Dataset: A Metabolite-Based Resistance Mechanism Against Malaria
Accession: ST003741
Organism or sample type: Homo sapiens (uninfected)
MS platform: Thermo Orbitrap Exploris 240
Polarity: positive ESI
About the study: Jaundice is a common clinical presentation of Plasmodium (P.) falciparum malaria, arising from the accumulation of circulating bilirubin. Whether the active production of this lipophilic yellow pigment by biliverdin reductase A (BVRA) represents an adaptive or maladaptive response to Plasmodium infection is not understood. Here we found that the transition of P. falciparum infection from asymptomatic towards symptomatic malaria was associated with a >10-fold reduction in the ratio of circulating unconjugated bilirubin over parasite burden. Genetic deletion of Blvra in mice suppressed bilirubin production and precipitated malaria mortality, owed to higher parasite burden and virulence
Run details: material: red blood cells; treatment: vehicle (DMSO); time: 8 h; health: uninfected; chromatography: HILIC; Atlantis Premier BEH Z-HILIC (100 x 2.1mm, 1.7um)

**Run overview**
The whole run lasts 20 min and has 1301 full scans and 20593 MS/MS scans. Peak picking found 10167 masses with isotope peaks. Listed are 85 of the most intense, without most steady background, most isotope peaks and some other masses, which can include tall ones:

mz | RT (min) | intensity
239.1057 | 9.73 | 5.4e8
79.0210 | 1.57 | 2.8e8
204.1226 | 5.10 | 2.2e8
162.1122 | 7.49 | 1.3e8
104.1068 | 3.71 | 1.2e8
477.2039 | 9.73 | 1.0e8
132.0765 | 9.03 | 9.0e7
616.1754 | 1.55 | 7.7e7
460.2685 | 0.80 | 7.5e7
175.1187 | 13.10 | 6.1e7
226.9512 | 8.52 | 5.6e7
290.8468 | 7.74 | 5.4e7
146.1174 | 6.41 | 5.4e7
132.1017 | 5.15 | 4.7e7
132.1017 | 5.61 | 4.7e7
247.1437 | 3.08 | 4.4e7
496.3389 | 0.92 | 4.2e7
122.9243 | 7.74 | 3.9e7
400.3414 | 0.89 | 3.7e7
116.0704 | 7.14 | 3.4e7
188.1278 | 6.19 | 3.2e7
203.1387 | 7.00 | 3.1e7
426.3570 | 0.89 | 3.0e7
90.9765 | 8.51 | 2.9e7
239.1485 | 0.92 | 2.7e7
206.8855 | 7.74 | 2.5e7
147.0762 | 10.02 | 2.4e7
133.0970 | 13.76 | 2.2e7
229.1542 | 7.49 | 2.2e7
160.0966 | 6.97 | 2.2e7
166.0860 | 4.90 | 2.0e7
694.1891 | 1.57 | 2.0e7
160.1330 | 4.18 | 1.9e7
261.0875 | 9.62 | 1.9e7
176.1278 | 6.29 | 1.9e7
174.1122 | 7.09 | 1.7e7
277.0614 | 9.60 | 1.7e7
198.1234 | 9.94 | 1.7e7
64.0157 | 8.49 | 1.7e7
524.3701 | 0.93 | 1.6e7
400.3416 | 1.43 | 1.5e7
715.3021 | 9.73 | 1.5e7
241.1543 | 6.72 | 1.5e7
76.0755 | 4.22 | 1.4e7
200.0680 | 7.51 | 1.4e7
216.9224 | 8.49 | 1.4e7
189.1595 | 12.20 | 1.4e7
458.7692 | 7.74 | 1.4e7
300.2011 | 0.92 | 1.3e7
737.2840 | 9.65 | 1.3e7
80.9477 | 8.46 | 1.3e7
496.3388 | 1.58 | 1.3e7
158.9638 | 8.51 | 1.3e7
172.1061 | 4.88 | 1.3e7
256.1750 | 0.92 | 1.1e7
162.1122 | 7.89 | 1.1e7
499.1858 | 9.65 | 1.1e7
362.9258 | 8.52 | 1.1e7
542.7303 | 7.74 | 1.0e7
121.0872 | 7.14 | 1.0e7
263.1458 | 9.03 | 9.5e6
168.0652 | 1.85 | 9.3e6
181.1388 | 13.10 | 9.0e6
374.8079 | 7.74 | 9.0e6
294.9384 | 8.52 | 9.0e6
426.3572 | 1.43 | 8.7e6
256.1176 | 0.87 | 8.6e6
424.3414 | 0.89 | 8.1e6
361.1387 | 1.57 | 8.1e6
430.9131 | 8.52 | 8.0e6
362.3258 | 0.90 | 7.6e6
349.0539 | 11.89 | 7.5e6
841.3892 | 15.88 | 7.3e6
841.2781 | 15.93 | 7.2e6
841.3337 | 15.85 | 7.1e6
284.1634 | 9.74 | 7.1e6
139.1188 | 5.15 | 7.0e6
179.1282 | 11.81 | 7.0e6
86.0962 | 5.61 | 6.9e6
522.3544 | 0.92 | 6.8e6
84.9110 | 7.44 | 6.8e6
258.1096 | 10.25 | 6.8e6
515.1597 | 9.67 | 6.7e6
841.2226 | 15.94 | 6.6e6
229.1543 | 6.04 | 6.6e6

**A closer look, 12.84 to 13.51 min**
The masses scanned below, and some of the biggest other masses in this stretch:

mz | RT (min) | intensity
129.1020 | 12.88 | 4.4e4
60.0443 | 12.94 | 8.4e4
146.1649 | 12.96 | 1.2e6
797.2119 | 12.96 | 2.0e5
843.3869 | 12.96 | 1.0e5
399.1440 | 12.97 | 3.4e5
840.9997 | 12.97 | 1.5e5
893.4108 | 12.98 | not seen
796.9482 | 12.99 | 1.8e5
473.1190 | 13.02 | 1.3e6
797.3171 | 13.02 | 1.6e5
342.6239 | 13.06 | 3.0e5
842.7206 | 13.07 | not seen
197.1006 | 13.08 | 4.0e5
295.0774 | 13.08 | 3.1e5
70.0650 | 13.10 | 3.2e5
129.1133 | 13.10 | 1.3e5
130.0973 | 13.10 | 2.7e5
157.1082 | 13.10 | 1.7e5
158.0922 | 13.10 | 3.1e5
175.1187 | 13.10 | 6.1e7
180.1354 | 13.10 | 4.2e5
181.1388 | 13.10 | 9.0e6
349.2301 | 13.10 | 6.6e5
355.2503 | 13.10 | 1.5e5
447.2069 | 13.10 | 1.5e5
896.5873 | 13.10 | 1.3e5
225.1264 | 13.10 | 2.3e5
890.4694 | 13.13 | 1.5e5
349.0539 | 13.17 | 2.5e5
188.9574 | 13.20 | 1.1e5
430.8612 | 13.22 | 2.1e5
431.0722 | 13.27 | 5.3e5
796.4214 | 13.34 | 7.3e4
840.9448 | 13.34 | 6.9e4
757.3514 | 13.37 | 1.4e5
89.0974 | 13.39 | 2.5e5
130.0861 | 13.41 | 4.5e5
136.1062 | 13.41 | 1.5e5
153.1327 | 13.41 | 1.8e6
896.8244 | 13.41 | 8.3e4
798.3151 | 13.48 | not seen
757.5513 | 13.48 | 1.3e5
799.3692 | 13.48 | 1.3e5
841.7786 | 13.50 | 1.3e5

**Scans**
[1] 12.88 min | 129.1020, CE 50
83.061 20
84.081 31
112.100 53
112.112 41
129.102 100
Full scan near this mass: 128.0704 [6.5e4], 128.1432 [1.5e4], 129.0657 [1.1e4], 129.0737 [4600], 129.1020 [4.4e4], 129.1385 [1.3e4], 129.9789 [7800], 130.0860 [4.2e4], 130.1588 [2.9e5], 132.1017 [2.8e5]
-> The ion is C6H13N2O+.
Peak assignments: 129.102 C6H13N2O+ precursor | 84.081 C5H10N+ loss of CH3NO | 83.061 C4H7N2+ loss of C2H6O
Ranked candidates for C6H12N2O [M+H]+: 1-oxido-4-aza-1-azoniabicyclo[2.2.2]octane, [O-][N+]12CCN(CC1)CC2, p=0.22 | 6-hydroxy-1,6-diazabicyclo[3.2.1]octane, ON1CN2CCCC1C2, p=0.04 | other, p=0.74

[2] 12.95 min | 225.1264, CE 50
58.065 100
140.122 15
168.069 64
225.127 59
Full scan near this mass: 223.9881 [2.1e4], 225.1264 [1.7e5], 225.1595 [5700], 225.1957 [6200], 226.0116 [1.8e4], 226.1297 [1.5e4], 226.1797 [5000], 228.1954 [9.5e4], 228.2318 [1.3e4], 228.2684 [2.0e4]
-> The ion is C8H21N2O3S+.
Peak assignments: 225.127 C8H21N2O3S+ precursor | 168.069 C5H14NO3S+ loss of C3H7N | 58.065 C3H8N+

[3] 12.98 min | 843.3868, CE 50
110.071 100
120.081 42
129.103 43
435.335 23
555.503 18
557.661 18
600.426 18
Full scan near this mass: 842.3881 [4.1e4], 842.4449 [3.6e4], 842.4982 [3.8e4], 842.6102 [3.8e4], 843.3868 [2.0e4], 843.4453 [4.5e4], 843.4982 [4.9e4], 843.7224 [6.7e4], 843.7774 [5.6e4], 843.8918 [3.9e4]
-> By mass alone: 120.081 C8H10N+, 110.071 C5H8N3+. Often a marker: 120.081 (phenylalanine immonium), 110.071 (histidine immonium); isomers are possible. The spectrum may be mixed.

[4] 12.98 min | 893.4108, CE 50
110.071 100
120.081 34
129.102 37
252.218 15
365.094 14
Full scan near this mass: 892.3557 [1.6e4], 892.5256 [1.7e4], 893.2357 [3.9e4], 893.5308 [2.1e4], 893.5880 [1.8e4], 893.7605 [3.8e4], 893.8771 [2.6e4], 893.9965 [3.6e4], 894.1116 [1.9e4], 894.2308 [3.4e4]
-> By mass alone: 129.102 C6H13N2O+, 120.081 C8H10N+, 110.071 C5H8N3+. Often a marker: 120.081 (phenylalanine immonium), 110.071 (histidine immonium); isomers are possible.

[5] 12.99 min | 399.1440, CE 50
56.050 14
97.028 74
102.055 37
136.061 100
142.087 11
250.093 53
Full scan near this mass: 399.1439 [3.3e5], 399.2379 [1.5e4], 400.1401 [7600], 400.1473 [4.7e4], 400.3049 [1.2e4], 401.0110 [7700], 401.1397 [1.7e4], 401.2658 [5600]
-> [M+H]+ of S-adenosyl-L-methionine (C15H22N6O5S); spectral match. C[S+](CCC(N)C(=O)[O-])CC1OC(n2cnc3c(N)ncnc32)C(O)C1O. Compound class: Nucleosides, nucleotides, and analogues / 5-deoxyribonucleosides.
Peak assignments: 250.093 C10H12N5O3+ from *CC1OC(n2cnc3c(N)ncnc32)C(O)C1O | 136.061 C5H6N5+ protonated adenine | 102.055 C4H8NO2+ | 97.028 C5H5O2+ | 56.050 C3H6N+

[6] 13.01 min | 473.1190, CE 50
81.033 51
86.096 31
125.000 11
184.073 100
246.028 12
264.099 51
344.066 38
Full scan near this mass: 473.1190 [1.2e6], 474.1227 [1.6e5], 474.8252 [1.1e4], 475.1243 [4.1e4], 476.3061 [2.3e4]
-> Likely formula C14H26N4O10P2 ([M+H]+, ion C14H27N4O10P2+). Class: Organooxygen compounds.
Peak assignments: 344.066 C10H20NO8P2+ | 264.099 C10H19NO5P+ | 184.073 C5H15NO4P+ | 86.096 C5H12N+ | 81.033 C5H5O+
Ranked candidates for C14H26N4O10P2 [M+H]+: C[N+](C)(C)CCOP(=O)(O)OP(=O)([O-])OCC1OC(n2ccc(N)nc2=O)CC1O, p=0.31 | other, p=0.69

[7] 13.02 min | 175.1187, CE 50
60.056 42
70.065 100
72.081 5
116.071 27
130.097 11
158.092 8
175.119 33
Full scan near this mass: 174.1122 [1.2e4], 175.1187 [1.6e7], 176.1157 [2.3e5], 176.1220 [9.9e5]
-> Level 2: Arginine | C6H14N4O2 | [M+H]+ | N=C(N)NCCCC(N)C(=O)O. (Carboxylic acids and derivatives).
Peak assignments: 175.119 C6H15N4O2+ precursor | 158.092 C6H12N3O2+ loss of NH3 | 130.097 C5H12N3O+ loss of CH3NO | 116.071 C5H10NO2+ from *CCCC(N)C(=O)O | 72.081 C4H10N+ | 70.065 C4H8N+

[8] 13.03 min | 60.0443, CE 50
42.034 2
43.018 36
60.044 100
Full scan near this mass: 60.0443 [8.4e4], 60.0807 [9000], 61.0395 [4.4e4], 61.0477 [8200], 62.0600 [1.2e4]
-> The ion is C2H6NO+. Class: Carboximidic acids and derivatives.
Peak assignments: 60.044 C2H6NO+ precursor | 43.018 C2H3O+ loss of NH3 | 42.034 C2H4N+ loss of H2O

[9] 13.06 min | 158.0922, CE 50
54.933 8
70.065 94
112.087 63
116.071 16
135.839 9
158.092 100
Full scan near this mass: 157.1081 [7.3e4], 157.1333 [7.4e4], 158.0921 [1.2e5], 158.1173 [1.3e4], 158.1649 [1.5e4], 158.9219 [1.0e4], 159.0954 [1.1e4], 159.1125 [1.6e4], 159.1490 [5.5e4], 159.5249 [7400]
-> Appears at about the same time as scan 7, and the two masses fit one molecule, C6H14N4O2, as [M+H]+ there and [M+H-NH3]+ here. The ion is then C6H12N3O2+.
Peak assignments: 158.092 C6H12N3O2+ precursor | 116.071 C5H10NO2+ loss of CH2N2 | 112.087 C5H10N3+ loss of CH2O2 | 70.065 C4H8N+ loss of C2H4N2O2

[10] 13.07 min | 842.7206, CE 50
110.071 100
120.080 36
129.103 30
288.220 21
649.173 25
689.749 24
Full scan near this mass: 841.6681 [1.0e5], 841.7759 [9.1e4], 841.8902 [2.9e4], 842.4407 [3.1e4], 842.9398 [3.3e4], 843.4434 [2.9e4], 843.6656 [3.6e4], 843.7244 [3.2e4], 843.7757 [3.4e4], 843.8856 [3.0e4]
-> By mass alone: 129.103 C6H13N2O+, 120.080 C8H10N+, 110.071 C5H8N3+. Often a marker: 120.080 (phenylalanine immonium), 110.071 (histidine immonium); isomers are possible.

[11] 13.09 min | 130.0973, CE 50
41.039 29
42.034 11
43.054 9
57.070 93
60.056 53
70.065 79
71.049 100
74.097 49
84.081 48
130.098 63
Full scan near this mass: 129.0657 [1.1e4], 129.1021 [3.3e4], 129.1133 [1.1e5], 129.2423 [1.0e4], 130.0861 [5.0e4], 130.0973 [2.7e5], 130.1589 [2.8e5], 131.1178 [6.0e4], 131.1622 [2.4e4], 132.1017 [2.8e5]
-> Appears at about the same time as scan 7, whose fragments include this mass, so it may be a piece broken off in the ion source. From this scan alone: The ion is C5H12N3O+. Possibly formed in the source.
Peak assignments: 130.098 C5H12N3O+ precursor | 74.097 C4H12N+ loss of CN2O | 71.049 C4H7O+ loss of CH5N3 | 70.065 C4H8N+ loss of CH4N2O | 57.070 C4H9+ loss of CH3N3O | 43.054 C3H7+ loss of C2H5N3O | 42.034 C2H4N+ loss of C3H8N2O | 41.039 C3H5+ loss of C2H7N3O

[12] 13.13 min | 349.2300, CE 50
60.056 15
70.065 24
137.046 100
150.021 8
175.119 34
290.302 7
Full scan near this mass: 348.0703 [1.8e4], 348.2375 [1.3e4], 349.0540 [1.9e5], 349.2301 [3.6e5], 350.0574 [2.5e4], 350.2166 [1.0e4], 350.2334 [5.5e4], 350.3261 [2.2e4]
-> Elutes with scan 7, and the two masses fit one molecule, C6H14N4O2, as [M+H]+ there and [2M+H]+ here. The ion is then C12H29N8O4+.
Peak assignments: 175.119 C6H15N4O2+ | 137.046 C5H5N4O+ | 70.065 C4H8N+

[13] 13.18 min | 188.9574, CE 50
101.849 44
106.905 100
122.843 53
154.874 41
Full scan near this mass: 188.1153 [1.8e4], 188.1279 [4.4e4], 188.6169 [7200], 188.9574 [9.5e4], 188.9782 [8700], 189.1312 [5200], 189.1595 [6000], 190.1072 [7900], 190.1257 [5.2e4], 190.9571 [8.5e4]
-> Reads as inorganic or metal-containing ion.

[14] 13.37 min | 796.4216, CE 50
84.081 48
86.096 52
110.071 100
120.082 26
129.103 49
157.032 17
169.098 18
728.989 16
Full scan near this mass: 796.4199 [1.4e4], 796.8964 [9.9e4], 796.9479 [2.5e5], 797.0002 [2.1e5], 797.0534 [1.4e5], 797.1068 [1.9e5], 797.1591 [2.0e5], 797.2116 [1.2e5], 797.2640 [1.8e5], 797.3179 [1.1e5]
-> By mass alone: 110.071 C5H8N3+, 86.096 C5H12N+, 84.081 C5H10N+. Often a marker: 110.071 (histidine immonium), 86.096 (leucine or isoleucine immonium), 84.081 (lysine or pipecolate immonium); isomers are possible. The spectrum may be mixed.

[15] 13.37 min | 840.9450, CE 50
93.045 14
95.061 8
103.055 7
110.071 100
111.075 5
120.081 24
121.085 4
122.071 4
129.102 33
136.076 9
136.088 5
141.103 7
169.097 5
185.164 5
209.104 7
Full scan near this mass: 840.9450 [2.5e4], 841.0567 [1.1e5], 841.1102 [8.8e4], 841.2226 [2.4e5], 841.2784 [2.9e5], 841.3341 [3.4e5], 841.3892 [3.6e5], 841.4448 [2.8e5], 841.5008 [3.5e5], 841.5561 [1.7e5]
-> By mass alone: 136.076 C8H10NO+, 129.102 C6H13N2O+, 120.081 C8H10N+, 110.071 C5H8N3+, 103.055 C8H7+, 95.061 C5H7N2+, 93.045 C5H5N2+. Often a marker: 120.081 (phenylalanine immonium), 110.071 (histidine immonium); isomers are possible. The spectrum may be mixed.

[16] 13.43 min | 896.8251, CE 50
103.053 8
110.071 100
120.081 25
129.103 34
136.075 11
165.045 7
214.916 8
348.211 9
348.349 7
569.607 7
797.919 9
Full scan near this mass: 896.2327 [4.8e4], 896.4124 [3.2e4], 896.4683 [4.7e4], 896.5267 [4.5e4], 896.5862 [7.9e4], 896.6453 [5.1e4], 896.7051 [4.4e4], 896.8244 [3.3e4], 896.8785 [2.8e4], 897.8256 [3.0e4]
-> By mass alone: 136.075 C8H10NO+, 129.103 C6H13N2O+, 120.081 C8H10N+, 110.071 C5H8N3+. Often a marker: 120.081 (phenylalanine immonium), 110.071 (histidine immonium); isomers are possible. The spectrum may be mixed.

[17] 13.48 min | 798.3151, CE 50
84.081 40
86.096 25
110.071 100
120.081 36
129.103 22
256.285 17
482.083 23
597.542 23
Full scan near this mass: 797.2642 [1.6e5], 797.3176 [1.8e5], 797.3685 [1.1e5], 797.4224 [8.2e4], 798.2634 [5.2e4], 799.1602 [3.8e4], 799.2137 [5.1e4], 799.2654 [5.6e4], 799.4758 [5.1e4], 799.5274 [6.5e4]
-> By mass alone: 129.103 C6H13N2O+, 120.081 C8H10N+, 110.071 C5H8N3+, 86.096 C5H12N+, 84.081 C5H10N+. Often a marker: 120.081 (phenylalanine immonium), 110.071 (histidine immonium), 86.096 (leucine or isoleucine immonium); isomers are possible.

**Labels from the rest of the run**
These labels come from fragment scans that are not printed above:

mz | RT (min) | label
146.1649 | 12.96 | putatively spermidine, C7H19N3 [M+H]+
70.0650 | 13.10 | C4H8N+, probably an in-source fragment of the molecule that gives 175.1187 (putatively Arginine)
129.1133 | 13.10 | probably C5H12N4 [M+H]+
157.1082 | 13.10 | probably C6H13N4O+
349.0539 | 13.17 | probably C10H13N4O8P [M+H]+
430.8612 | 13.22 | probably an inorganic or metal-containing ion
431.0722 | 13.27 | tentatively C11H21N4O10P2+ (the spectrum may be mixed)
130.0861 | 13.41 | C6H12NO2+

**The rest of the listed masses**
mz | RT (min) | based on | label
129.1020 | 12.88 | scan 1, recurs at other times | C6H13N2O+ (perhaps background, or a peak's tail)
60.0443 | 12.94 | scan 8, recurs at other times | C2H6NO+ (perhaps background, or a peak's tail)
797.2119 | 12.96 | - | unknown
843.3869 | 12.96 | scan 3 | unknown
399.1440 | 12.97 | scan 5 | putatively S-adenosyl-L-methionine, C15H22N6O5S [M+H]+
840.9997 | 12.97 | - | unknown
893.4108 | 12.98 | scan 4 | unknown
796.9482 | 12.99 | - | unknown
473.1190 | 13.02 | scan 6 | probably C14H26N4O10P2 [M+H]+
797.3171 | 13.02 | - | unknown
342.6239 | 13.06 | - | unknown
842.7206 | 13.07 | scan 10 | unknown
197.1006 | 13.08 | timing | probably [M+Na]+ of the molecule that gives 175.1187 (putatively Arginine)
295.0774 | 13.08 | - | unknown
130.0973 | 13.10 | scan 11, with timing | C5H12N3O+, probably an in-source fragment of the molecule that gives 175.1187 (putatively Arginine)
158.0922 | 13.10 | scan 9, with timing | probably [M+H-NH3]+ of the molecule that gives 175.1187 (putatively Arginine)
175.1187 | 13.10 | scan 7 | putatively Arginine, C6H14N4O2 [M+H]+
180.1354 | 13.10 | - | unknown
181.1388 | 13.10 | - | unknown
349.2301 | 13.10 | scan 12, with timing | probably [2M+H]+ of the molecule that gives 175.1187 (putatively Arginine)
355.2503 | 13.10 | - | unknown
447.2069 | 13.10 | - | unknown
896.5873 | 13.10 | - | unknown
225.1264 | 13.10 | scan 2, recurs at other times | C8H21N2O3S+ (perhaps background, or a peak's tail)
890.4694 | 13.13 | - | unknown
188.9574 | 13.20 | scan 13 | probably an inorganic or metal-containing ion
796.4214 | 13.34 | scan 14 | unknown
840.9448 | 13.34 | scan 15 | unknown
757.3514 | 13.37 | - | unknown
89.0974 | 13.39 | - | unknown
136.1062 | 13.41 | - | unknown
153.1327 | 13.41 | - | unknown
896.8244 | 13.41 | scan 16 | unknown
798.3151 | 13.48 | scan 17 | unknown
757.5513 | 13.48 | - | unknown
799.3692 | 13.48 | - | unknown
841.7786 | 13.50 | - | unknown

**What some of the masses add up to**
- At 13.10 min, 6 masses probably come from one molecule, putatively Arginine (C6H14N4O2): 175.1187 [M+H]+, 197.1006 [M+Na]+, 349.2301 [2M+H]+, 158.0922 [M+H-NH3]+, 70.0650 fragment and 130.0973 fragment.